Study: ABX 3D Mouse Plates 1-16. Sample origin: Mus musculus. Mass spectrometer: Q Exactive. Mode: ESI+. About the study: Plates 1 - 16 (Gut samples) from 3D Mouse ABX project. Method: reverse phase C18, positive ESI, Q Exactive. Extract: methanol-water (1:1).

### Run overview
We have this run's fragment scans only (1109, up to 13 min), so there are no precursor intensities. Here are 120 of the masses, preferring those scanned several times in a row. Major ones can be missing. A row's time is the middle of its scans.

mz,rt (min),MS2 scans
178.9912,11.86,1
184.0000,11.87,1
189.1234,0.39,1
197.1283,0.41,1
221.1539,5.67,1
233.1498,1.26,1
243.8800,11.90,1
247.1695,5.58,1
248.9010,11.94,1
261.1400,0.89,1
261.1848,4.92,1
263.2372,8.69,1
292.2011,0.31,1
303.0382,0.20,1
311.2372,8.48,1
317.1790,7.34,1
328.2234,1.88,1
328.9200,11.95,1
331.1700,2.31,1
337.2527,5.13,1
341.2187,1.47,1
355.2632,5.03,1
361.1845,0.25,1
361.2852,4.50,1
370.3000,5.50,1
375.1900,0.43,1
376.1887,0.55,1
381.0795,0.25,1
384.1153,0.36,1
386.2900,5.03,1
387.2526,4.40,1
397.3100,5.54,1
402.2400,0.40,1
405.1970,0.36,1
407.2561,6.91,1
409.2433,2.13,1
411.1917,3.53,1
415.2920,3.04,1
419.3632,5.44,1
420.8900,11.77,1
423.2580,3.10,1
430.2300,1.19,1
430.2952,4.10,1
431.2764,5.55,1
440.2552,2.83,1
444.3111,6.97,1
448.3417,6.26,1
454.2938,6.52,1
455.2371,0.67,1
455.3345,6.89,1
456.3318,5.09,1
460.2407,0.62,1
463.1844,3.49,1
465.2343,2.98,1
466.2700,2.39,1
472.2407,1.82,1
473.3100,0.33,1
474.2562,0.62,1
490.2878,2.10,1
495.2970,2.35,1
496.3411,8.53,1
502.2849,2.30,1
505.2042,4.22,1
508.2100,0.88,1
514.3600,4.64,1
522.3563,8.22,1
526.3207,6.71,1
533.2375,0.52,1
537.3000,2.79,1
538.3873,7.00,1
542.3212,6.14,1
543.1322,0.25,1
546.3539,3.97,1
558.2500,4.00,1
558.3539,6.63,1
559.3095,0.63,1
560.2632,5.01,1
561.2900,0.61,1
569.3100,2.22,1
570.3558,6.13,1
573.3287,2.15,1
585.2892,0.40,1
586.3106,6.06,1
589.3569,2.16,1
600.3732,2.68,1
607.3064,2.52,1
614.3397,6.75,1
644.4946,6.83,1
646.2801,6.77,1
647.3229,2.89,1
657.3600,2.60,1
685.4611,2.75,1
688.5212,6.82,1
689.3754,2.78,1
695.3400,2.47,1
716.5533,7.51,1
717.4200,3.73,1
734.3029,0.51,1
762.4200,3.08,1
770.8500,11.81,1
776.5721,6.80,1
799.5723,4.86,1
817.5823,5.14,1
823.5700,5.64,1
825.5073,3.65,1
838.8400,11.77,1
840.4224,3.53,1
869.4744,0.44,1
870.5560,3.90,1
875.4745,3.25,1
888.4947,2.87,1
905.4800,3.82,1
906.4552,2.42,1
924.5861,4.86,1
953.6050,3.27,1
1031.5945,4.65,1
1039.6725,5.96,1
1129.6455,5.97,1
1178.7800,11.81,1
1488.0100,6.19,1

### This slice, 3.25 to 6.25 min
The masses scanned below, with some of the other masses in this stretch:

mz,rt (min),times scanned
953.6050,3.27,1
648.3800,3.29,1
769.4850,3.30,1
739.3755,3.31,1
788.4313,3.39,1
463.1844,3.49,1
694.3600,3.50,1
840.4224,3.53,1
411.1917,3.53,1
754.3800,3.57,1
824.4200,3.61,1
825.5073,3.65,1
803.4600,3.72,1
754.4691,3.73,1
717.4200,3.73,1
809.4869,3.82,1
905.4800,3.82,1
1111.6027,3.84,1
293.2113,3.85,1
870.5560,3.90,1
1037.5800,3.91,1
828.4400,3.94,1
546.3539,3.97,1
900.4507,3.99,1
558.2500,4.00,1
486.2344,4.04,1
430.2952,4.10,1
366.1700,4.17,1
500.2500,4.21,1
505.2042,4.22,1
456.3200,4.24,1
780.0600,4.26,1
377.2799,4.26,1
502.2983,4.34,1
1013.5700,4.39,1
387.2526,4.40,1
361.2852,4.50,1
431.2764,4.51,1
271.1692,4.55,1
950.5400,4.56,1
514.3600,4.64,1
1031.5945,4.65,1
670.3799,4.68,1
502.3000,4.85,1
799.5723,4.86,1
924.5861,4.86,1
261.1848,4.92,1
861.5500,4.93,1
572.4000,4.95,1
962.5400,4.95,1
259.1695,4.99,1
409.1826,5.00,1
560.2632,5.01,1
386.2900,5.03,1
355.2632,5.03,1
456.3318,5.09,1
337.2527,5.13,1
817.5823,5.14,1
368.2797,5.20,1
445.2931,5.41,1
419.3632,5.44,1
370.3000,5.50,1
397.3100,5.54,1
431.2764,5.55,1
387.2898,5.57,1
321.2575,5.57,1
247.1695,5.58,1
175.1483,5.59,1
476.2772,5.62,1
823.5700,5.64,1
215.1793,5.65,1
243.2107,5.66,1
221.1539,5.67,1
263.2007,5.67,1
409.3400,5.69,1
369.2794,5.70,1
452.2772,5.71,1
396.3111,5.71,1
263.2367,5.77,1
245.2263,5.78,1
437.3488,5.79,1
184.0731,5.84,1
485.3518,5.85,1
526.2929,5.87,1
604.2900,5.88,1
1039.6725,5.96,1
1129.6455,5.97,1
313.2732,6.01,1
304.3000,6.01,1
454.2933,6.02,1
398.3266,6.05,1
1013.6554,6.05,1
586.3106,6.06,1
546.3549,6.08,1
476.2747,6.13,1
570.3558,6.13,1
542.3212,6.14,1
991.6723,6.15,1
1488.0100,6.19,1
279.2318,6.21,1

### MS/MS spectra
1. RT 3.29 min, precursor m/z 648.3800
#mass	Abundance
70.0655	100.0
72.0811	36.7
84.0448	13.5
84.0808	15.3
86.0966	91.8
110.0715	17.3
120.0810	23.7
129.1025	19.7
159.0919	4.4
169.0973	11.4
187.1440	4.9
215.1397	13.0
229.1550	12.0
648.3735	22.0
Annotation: Small ions: 169.0973 C8H13N2O2+, 120.0810 C8H10N+, 110.0715 C5H8N3+, 86.0966 C5H12N+, 84.0808 C5H10N+, 84.0448 C4H6NO+, 72.0811 C4H10N+, 70.0655 C4H8N+. Tentative formulas, best first: C41H50N3O4+, score 0.10. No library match.

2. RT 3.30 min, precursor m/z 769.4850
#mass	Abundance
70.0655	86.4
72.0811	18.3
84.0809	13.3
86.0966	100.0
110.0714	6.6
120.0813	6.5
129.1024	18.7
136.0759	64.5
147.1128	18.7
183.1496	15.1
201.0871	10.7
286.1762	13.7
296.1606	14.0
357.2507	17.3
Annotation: Ion formula probably C36H65N8O10+. Another ion of the same compound would help confirm this. (p = 0.66).
Fragment ions: 296.1606: C14H22N3O4+; 286.1762: C13H24N3O4+; 201.0871: C8H13N2O4+; 183.1496: C10H19N2O+; 147.1128: C6H15N2O2+; 136.0759: C8H10NO+; 120.0813: C8H10N+; 110.0714: C5H8N3+; 86.0966: C5H12N+; 84.0809: C5H10N+; 72.0811: C4H10N+; 70.0655: C4H8N+

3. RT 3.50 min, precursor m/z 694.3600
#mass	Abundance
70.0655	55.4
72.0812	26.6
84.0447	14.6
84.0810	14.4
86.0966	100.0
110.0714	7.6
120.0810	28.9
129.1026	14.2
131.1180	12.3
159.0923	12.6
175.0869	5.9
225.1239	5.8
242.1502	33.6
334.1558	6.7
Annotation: Small ions: 159.0923 C10H11N2+, 131.1180 C6H15N2O+, 120.0810 C8H10N+, 110.0714 C5H8N3+, 86.0966 C5H12N+, 84.0810 C5H10N+, 84.0447 C4H6NO+, 72.0812 C4H10N+, 70.0655 C4H8N+. No formula scored well. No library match.

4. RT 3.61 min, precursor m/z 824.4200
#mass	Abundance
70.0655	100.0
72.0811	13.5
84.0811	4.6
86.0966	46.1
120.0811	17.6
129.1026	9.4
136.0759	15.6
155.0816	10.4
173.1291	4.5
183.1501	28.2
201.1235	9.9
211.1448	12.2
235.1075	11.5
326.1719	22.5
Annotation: Ion formula probably C41H58N7O11+. (p = 0.69).
Fragment ions: 235.1075: C12H15N2O3+; 211.1448: C11H19N2O2+; 201.1235: C9H17N2O3+; 183.1501: C10H19N2O+; 173.1291: C8H17N2O2+; 155.0816: C7H11N2O2+; 136.0759: C8H10NO+; 120.0811: C8H10N+; 86.0966: C5H12N+; 84.0811: C5H10N+; 72.0811: C4H10N+; 70.0655: C4H8N+

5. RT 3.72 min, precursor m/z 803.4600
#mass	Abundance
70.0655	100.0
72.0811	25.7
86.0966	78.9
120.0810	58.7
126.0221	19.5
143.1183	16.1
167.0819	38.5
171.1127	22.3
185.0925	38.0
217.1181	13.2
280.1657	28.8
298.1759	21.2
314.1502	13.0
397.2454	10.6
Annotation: Small ions: 167.0819 C8H11N2O2+, 143.1183 C7H15N2O+, 120.0810 C8H10N+, 86.0966 C5H12N+, 72.0811 C4H10N+, 70.0655 C4H8N+. No formula scored well. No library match.

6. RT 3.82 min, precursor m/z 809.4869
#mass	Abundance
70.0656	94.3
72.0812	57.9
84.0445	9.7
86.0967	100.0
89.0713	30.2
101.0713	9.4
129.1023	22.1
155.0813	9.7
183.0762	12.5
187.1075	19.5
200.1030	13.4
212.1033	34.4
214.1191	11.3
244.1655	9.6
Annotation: Small ions: 101.0713 C4H9N2O+, 89.0713 C3H9N2O+, 86.0967 C5H12N+, 84.0445 C4H6NO+, 72.0812 C4H10N+, 70.0656 C4H8N+. No formula scored well. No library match.

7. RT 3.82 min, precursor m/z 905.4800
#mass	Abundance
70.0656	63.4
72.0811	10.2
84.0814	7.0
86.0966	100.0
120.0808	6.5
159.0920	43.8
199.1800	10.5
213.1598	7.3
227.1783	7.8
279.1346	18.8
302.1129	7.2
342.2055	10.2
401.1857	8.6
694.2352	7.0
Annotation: Small ions: 159.0920 C10H11N2+, 120.0808 C8H10N+, 86.0966 C5H12N+, 84.0814 C5H10N+, 72.0811 C4H10N+, 70.0656 C4H8N+. No formula scored well. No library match.

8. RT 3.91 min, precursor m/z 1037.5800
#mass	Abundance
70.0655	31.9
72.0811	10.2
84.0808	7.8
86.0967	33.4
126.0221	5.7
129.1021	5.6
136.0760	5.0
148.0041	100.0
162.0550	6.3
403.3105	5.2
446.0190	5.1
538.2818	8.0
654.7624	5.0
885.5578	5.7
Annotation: Small ions: 86.0967 C5H12N+, 84.0808 C5H10N+, 72.0811 C4H10N+, 70.0655 C4H8N+. No formula scored well. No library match.

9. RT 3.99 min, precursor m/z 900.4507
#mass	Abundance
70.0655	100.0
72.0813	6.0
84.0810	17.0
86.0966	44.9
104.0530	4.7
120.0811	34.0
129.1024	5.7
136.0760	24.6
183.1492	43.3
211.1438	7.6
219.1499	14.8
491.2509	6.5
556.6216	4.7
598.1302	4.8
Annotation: Likely formula C47H61N7O11 ([M+H]+, ion C47H62N7O11+). (p = 0.89).
Fragment ions: 219.1499: C13H19N2O+; 211.1438: C11H19N2O2+; 183.1492: C10H19N2O+; 136.0760: C8H10NO+; 120.0811: C8H10N+; 86.0966: C5H12N+; 84.0810: C5H10N+; 72.0813: C4H10N+; 70.0655: C4H8N+

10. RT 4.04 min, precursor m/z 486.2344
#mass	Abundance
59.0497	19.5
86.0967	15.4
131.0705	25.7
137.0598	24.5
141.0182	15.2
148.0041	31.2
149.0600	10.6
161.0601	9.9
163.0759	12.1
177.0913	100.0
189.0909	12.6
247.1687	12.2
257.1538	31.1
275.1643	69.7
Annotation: Likely formula C23H32O10 ([M+NH4]+, ion C23H36NO10+). A better scan would help confirm this. (p = 0.89).
Fragment ions: 275.1643: C17H23O3+; 257.1538: C17H21O2+; 247.1687: C16H23O2+; 189.0909: C12H13O2+; 177.0913: C11H13O2+; 163.0759: C10H11O2+; 161.0601: C10H9O2+; 149.0600: C9H9O2+; 141.0182: C6H5O4+; 137.0598: C8H9O2+; 131.0705: C6H11O3+; 59.0497: C3H7O+

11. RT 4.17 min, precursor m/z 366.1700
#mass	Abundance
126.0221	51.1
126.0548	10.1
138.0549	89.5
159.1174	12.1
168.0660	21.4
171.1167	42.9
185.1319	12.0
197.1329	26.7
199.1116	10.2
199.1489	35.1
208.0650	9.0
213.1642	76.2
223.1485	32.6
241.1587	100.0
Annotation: Small ions: 171.1167 C13H15+, 168.0660 C8H10NO3+, 159.1174 C12H15+, 138.0549 C7H8NO2+. No formula scored well. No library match.

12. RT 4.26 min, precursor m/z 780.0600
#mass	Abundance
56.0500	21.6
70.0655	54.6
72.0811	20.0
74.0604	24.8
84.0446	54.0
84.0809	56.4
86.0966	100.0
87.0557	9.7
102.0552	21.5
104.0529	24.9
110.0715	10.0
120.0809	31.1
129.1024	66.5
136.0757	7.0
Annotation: Small ions: 136.0757 C8H10NO+, 120.0809 C8H10N+, 110.0715 C5H8N3+, 102.0552 C4H8NO2+, 87.0557 C3H7N2O+, 86.0966 C5H12N+, 84.0809 C5H10N+, 84.0446 C4H6NO+, 74.0604 C3H8NO+, 72.0811 C4H10N+, 70.0655 C4H8N+, 56.0500 C3H6N+. No formula scored well. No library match.

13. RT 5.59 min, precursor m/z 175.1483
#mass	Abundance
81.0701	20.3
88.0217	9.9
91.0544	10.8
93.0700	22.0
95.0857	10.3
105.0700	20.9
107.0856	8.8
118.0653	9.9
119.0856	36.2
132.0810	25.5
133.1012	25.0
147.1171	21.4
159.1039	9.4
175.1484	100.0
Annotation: The ion is C13H19+. (p = 0.99).
Fragment ions: 175.1484: C13H19+ precursor; 147.1171: C11H15+ loss of C2H4; 133.1012: C10H13+ loss of C3H6; 119.0856: C9H11+ loss of C4H8; 107.0856: C8H11+ loss of C5H8; 105.0700: C8H9+ loss of C5H10; 95.0857: C7H11+ loss of C6H8; 93.0700: C7H9+ loss of C6H10; 91.0544: C7H7+ loss of C6H12; 81.0701: C6H9+ loss of C7H10

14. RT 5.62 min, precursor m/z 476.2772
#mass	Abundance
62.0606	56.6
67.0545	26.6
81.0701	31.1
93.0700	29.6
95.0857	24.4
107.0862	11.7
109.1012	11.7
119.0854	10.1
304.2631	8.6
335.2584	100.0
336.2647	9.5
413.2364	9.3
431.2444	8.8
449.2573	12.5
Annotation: lysophosphatidylethanolamine; LPE 18:3; C23H42NO7P; [M+H]+.
Fragment ions: 335.2584: C21H35O3+; 304.2631: C20H34NO+; 119.0854: C9H11+; 109.1012: C8H13+; 107.0862: C8H11+; 95.0857: C7H11+; 93.0700: C7H9+; 81.0701: C6H9+; 67.0545: C5H7+; 62.0606: C2H8NO+

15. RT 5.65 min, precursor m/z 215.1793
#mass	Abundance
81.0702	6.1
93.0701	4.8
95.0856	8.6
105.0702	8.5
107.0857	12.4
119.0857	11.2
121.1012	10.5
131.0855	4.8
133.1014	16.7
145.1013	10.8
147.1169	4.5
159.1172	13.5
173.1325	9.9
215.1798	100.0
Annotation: The ion is C16H23+. (p = 1.00).
Fragment ions: 215.1798: C16H23+ precursor; 173.1325: C13H17+ loss of C3H6; 159.1172: C12H15+ loss of C4H8; 147.1169: C11H15+ loss of C5H8; 145.1013: C11H13+ loss of C5H10; 133.1014: C10H13+ loss of C6H10; 131.0855: C10H11+ loss of C6H12; 121.1012: C9H13+ loss of C7H10; 119.0857: C9H11+ loss of C7H12; 107.0857: C8H11+; 105.0702: C8H9+; 95.0856: C7H11+; 93.0701: C7H9+; 81.0702: C6H9+

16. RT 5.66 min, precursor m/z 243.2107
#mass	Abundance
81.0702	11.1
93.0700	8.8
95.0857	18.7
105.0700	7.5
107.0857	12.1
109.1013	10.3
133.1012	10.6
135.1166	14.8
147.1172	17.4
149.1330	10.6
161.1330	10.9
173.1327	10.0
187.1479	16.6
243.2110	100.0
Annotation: The ion is C18H27+. (p = 1.00).
Fragment ions: 243.2110: C18H27+ precursor; 187.1479: C14H19+ loss of C4H8; 173.1327: C13H17+ loss of C5H10; 161.1330: C12H17+ loss of C6H10; 149.1330: C11H17+ loss of C7H10; 147.1172: C11H15+ loss of C7H12; 135.1166: C10H15+; 133.1012: C10H13+; 109.1013: C8H13+; 107.0857: C8H11+; 105.0700: C8H9+; 95.0857: C7H11+; 93.0700: C7H9+; 81.0702: C6H9+

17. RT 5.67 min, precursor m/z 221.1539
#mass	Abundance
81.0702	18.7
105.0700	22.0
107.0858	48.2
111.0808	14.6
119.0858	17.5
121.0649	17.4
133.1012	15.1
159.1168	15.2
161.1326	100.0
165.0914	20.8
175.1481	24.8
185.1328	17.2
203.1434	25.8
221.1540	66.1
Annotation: Likely formula C14H20O2 ([M+H]+, ion C14H21O2+). (p = 0.84).
Fragment ions: 221.1540: C14H21O2+ precursor; 203.1434: C14H19O+ loss of H2O; 185.1328: C14H17+ loss of 2 H2O; 175.1481: C13H19+ loss of CH2O2; 165.0914: C10H13O2+ loss of C4H8; 161.1326: C12H17+ loss of C2H4O2; 159.1168: C12H15+ loss of C2H6O2; 133.1012: C10H13+ loss of C4H8O2; 121.0649: C8H9O+; 119.0858: C9H11+; 111.0808: C7H11O+; 107.0858: C8H11+; 105.0700: C8H9+; 81.0702: C6H9+

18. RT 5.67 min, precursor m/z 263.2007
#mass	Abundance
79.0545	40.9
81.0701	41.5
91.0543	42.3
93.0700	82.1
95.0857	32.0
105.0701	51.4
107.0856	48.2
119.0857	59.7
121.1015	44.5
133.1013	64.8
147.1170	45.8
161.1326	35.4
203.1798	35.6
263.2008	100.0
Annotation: The ion is C17H27O2+. (p = 1.00).
Fragment ions: 263.2008: C17H27O2+ precursor; 203.1798: C15H23+ loss of C2H4O2; 161.1326: C12H17+; 147.1170: C11H15+; 133.1013: C10H13+; 121.1015: C9H13+; 119.0857: C9H11+; 107.0856: C8H11+; 105.0701: C8H9+; 95.0857: C7H11+; 93.0700: C7H9+; 91.0543: C7H7+; 81.0701: C6H9+; 79.0545: C6H7+

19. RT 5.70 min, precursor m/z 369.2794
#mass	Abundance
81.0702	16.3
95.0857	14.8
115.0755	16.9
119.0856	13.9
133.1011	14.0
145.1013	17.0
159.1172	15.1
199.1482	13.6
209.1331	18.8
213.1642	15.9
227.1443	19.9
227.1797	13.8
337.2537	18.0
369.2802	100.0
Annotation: Likely formula C25H40O4 ([M+H-2H2O]+, ion C25H37O2+). (p = 0.85). Likely class: Steroids and steroid derivatives.
Fragment ions: 369.2802: C25H37O2+ precursor; 337.2537: C24H33O+ loss of CH4O; 227.1797: C17H23+; 227.1443: C16H19O+; 213.1642: C16H21+; 209.1331: C16H17+; 199.1482: C15H19+; 159.1172: C12H15+; 145.1013: C11H13+; 133.1011: C10H13+; 119.0856: C9H11+; 115.0755: C6H11O2+; 95.0857: C7H11+; 81.0702: C6H9+

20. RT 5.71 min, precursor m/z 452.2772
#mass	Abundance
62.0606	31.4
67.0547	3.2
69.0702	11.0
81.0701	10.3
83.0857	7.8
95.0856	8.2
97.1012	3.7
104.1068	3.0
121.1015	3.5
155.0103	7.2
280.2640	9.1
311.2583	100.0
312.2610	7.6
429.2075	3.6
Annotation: [M+H]+ of LPE 16:1, C21H42NO7P (rule-based lipid annotation).
Fragment ions: 311.2583: C19H35O3+; 280.2640: C18H34NO+; 155.0103: C3H8O5P+; 95.0856: C7H11+; 83.0857: C6H11+; 81.0701: C6H9+; 69.0702: C5H9+; 62.0606: C2H8NO+

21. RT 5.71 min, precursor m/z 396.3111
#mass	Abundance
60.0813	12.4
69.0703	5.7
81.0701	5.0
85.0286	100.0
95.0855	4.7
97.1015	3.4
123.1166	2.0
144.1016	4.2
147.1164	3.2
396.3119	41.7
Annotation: The ion is C23H42NO4+. (p = 1.00).
Fragment ions: 396.3119: C23H42NO4+ precursor; 144.1016: C7H14NO2+; 95.0855: C7H11+; 85.0286: C4H5O2+; 81.0701: C6H9+; 69.0703: C5H9+; 60.0813: C3H10N+

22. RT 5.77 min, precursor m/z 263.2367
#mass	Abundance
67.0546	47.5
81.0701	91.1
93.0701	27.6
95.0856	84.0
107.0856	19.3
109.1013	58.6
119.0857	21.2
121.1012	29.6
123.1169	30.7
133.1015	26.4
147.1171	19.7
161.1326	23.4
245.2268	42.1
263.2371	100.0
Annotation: The ion is C18H31O+. (p = 1.00).
Fragment ions: 263.2371: C18H31O+ precursor; 245.2268: C18H29+ loss of H2O; 161.1326: C12H17+; 147.1171: C11H15+; 133.1015: C10H13+; 123.1169: C9H15+; 121.1012: C9H13+; 119.0857: C9H11+; 109.1013: C8H13+; 107.0856: C8H11+; 95.0856: C7H11+; 93.0701: C7H9+; 81.0701: C6H9+; 67.0546: C5H7+

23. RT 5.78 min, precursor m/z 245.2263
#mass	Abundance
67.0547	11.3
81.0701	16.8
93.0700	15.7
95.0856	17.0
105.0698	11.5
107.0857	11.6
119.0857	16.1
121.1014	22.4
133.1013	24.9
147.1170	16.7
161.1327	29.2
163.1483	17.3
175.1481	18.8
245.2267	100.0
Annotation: The ion is C18H29+. (p = 1.00).
Fragment ions: 245.2267: C18H29+ precursor; 175.1481: C13H19+ loss of C5H10; 163.1483: C12H19+ loss of C6H10; 161.1327: C12H17+ loss of C6H12; 147.1170: C11H15+ loss of C7H14; 133.1013: C10H13+; 121.1014: C9H13+; 119.0857: C9H11+; 107.0857: C8H11+; 105.0698: C8H9+; 95.0856: C7H11+; 93.0700: C7H9+; 81.0701: C6H9+; 67.0547: C5H7+

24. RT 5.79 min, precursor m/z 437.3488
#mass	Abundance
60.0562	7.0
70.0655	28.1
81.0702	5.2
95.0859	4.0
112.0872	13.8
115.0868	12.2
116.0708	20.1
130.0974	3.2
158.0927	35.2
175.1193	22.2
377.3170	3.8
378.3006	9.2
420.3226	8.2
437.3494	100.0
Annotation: Likely formula C24H44N4O3 ([M+H]+, ion C24H45N4O3+). (p = 0.99). Likely class: Carboxylic acids and derivatives.
Fragment ions: 437.3494: C24H45N4O3+ precursor; 420.3226: C24H42N3O3+ loss of NH3; 378.3006: C23H40NO3+ loss of CH5N3; 377.3170: C23H41N2O2+ loss of CH4N2O; 175.1193: C6H15N4O2+; 158.0927: C6H12N3O2+; 130.0974: C5H12N3O+; 116.0708: C5H10NO2+; 115.0868: C5H11N2O+; 112.0872: C5H10N3+; 95.0859: C7H11+; 81.0702: C6H9+; 70.0655: C4H8N+

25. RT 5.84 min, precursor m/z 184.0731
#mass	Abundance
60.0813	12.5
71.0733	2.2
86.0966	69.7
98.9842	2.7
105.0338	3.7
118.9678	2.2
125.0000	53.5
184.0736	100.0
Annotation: The ion is C5H15NO4P+. (p = 1.00).
Fragment ions: 184.0736: C5H15NO4P+ precursor; 125.0000: C2H6O4P+ loss of C3H9N; 86.0966: C5H12N+ loss of H3PO4; 60.0813: C3H10N+

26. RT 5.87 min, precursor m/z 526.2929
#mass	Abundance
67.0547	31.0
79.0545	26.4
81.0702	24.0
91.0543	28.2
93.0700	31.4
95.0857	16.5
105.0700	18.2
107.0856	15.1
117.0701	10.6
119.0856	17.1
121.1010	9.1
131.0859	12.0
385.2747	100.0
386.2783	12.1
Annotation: [M+H]+ of LPE 22:6, C27H44NO7P (rule-based lipid annotation). Double-bond position and branching are not determined.
Fragment ions: 385.2747: C25H37O3+; 131.0859: C10H11+; 121.1010: C9H13+; 119.0856: C9H11+; 117.0701: C9H9+; 107.0856: C8H11+; 105.0700: C8H9+; 95.0857: C7H11+; 93.0700: C7H9+; 91.0543: C7H7+; 81.0702: C6H9+; 79.0545: C6H7+; 67.0547: C5H7+

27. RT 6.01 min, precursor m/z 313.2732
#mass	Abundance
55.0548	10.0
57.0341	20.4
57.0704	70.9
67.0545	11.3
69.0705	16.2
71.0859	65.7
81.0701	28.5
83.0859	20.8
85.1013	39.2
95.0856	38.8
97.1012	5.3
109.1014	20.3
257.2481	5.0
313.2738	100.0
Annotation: The ion is C19H37O3+. May be an in-source fragment. (p = 1.00).
Fragment ions: 313.2738: C19H37O3+ precursor; 257.2481: C16H33O2+ loss of C3H4O; 109.1014: C8H13+; 97.1012: C7H13+; 95.0856: C7H11+; 85.1013: C6H13+; 83.0859: C6H11+; 81.0701: C6H9+; 71.0859: C5H11+; 69.0705: C5H9+; 67.0545: C5H7+; 57.0704: C4H9+; 57.0341: C3H5O+; 55.0548: C4H7+

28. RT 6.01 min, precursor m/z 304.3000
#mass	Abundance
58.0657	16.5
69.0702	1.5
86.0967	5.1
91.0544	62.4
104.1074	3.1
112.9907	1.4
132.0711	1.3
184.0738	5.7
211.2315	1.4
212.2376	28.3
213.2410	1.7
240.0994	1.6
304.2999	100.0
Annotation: [M]+ of C21H38N: Benzododecinium, CCCCCCCCCCCC[N+](C)(C)Cc1ccccc1, or an isomer much like it. (p = 0.95).
Fragment ions: 304.2999: C21H38N+ precursor; 212.2376: C14H30N+ loss of C7H8; 91.0544: C7H7+; 86.0967: C5H12N+; 58.0657: C3H8N+

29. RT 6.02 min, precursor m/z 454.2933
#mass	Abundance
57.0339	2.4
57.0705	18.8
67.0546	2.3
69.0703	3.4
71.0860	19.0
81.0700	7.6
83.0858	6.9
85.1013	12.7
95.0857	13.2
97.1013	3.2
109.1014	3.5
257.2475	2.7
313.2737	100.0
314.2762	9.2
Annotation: [M+H]+ of LPE 16:0, C21H44NO7P (rule-based lipid annotation).
Fragment ions: 313.2737: C19H37O3+; 95.0857: C7H11+; 85.1013: C6H13+; 83.0858: C6H11+; 81.0700: C6H9+; 71.0860: C5H11+; 57.0705: C4H9+

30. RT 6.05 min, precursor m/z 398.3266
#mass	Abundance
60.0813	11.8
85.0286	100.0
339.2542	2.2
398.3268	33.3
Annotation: CAR 16:1, C23H43NO4, [M+H]+; acylcarnitine by its class-specific fragments.
Fragment ions: 398.3268: C23H44NO4+ precursor; 85.0286: C4H5O2+; 60.0813: C3H10N+

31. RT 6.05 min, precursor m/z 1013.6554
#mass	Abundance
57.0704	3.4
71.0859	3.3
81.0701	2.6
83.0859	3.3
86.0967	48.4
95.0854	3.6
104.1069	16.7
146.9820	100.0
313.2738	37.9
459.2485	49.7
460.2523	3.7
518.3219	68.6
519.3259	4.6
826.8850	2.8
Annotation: The ion is C48H100N2NaO14P2+. (p = 0.99). Likely class: Glycerophospholipids.
Fragment ions: 518.3219: C24H50NNaO7P+; 146.9820: C2H5NaO4P+; 104.1069: C5H14NO+; 86.0967: C5H12N+

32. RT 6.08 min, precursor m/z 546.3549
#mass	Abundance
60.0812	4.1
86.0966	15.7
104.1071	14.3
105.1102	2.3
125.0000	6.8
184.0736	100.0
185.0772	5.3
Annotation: LPC 20:3, C28H52NO7P, [M+H]+; lysophosphatidylcholine by its class-specific fragments. Double-bond position and branching are not determined.
Fragment ions: 184.0736: C5H15NO4P+; 125.0000: C2H6O4P+; 104.1071: C5H14NO+; 86.0966: C5H12N+; 60.0812: C3H10N+

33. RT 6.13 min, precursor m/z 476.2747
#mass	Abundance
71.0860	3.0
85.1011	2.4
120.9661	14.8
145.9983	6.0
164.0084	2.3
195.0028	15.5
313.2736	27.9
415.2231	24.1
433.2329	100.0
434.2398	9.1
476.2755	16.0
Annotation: [M+Na]+ of LPE 16:0, C21H44NO7P; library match, given at the level the spectrum supports.
Fragment ions: 476.2755: C21H44NNaO7P+ precursor; 433.2329: C19H39NaO7P+ loss of C2H5N; 415.2231: C19H37NaO6P+ loss of C2H7NO; 313.2736: C19H37O3+; 195.0028: C3H9NaO6P+; 164.0084: C2H8NNaO4P+; 145.9983: C2H6NNaO3P+

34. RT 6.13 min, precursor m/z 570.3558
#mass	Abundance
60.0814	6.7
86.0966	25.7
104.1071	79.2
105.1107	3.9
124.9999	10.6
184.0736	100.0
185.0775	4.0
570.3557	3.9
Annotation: [M+H]+ of LPC 22:5, C30H52NO7P (rule-based lipid annotation).
Fragment ions: 570.3557: C30H53NO7P+ precursor; 184.0736: C5H15NO4P+; 124.9999: C2H6O4P+; 104.1071: C5H14NO+; 86.0966: C5H12N+; 60.0814: C3H10N+

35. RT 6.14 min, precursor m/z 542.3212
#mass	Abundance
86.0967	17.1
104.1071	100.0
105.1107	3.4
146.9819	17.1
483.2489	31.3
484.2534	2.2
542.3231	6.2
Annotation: Likely formula C26H50NO7P ([M+Na]+, ion C26H50NNaO7P+). (p = 0.99).
Fragment ions: 542.3231: C26H50NNaO7P+ precursor; 483.2489: C23H41NaO7P+ loss of C3H9N; 146.9819: C2H5NaO4P+; 104.1071: C5H14NO+; 86.0967: C5H12N+

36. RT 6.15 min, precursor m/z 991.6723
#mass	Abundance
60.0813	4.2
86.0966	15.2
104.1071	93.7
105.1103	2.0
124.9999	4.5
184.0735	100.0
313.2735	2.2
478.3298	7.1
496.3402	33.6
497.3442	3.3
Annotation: The ion is C48H101N2O14P2+. (p = 0.98).
Fragment ions: 496.3402: C24H51NO7P+; 478.3298: C24H49NO6P+; 184.0735: C5H15NO4P+; 124.9999: C2H6O4P+; 104.1071: C5H14NO+; 86.0966: C5H12N+; 60.0813: C3H10N+

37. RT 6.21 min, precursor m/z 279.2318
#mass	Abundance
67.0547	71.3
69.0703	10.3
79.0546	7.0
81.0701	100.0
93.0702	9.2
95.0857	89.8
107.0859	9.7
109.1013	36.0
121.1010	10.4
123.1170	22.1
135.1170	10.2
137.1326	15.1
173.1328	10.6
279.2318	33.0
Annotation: The ion is C18H31O2+. (p = 1.00).
Fragment ions: 279.2318: C18H31O2+ precursor; 137.1326: C10H17+; 135.1170: C10H15+; 123.1170: C9H15+; 121.1010: C9H13+; 109.1013: C8H13+; 107.0859: C8H11+; 95.0857: C7H11+; 93.0702: C7H9+; 81.0701: C6H9+; 79.0546: C6H7+; 69.0703: C5H9+; 67.0547: C5H7+

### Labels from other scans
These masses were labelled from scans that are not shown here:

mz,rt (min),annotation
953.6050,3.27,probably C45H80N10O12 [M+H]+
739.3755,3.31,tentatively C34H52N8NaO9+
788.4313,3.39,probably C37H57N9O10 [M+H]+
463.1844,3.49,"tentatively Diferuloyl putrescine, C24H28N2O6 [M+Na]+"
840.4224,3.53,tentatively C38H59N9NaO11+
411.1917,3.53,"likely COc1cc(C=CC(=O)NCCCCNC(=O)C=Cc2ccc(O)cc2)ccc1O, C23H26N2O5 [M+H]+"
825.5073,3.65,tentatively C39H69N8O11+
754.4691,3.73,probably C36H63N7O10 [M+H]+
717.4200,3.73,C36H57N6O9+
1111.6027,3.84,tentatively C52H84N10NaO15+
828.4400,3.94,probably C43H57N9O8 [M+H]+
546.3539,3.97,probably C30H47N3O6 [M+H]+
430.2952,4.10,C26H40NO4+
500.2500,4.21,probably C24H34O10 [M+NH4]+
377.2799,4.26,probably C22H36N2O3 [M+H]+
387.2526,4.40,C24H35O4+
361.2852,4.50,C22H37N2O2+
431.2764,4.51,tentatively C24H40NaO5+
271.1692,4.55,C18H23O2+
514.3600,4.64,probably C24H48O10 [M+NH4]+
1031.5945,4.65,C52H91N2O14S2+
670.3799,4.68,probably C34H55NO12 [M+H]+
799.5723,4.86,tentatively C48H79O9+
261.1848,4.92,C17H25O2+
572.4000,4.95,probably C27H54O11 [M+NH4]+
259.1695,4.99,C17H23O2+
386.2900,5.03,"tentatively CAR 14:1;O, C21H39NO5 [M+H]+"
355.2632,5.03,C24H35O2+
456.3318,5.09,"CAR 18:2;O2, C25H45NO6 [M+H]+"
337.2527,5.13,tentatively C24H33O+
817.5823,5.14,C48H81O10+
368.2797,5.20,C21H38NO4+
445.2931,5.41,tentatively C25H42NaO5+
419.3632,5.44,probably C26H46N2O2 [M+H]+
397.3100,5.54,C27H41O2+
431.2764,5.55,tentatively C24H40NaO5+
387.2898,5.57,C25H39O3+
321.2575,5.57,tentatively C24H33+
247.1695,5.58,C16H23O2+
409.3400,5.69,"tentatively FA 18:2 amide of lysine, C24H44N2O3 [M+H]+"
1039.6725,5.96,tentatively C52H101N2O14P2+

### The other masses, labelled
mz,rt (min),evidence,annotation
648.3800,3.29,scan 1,unassigned
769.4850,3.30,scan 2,tentatively C36H65N8O10+
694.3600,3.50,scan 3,unassigned
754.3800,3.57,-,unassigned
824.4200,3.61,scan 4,tentatively C41H58N7O11+
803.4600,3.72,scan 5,unassigned
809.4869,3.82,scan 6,unassigned
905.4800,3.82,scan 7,unassigned
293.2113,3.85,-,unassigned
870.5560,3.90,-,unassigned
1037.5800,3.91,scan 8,unassigned
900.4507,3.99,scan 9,probably C47H61N7O11 [M+H]+
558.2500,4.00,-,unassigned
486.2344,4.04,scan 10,probably C23H32O10 [M+NH4]+
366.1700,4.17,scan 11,unassigned
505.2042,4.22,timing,probably [M+Na]+ of the molecule that gives 500.2500 (C24H34O10)
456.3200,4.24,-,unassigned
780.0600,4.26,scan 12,unassigned
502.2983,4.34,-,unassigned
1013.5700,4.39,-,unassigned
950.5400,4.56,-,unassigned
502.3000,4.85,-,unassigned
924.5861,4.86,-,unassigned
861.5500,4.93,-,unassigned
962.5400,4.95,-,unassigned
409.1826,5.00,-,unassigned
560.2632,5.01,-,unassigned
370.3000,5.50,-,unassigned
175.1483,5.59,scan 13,C13H19+
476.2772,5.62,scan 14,"LPE 18:3, C23H42NO7P [M+H]+"
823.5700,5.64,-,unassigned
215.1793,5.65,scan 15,C16H23+
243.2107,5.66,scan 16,C18H27+
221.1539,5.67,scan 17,probably C14H20O2 [M+H]+
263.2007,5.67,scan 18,C17H27O2+
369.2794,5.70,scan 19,probably C25H40O4 [M+H-2H2O]+
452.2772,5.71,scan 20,"LPE 16:1, C21H42NO7P [M+H]+"
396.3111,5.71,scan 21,C23H42NO4+
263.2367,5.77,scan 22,C18H31O+
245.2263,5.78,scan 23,C18H29+
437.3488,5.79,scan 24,probably C24H44N4O3 [M+H]+
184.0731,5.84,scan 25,C5H15NO4P+
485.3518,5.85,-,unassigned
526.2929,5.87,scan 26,"LPE 22:6, C27H44NO7P [M+H]+"
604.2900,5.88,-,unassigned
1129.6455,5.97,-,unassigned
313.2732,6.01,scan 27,C19H37O3+
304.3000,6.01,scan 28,"Benzododecinium or an isomer, C21H38N [M]+, usually a lab contaminant"
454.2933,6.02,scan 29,"LPE 16:0, C21H44NO7P [M+H]+"
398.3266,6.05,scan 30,"CAR 16:1, C23H43NO4 [M+H]+"
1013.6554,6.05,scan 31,C48H100N2NaO14P2+
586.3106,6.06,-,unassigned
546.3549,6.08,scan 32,"LPC 20:3, C28H52NO7P [M+H]+"
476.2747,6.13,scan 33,"putatively LPE 16:0, C21H44NO7P [M+Na]+"
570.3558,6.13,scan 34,"LPC 22:5, C30H52NO7P [M+H]+"
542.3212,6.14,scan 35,probably C26H50NO7P [M+Na]+
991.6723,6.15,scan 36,C48H101N2O14P2+
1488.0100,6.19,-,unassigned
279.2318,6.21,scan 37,C18H31O2+

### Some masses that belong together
- At 4.21 min, 2 masses probably come from one molecule, C24H34O10: 500.2500 [M+NH4]+ and 505.2042 [M+Na]+.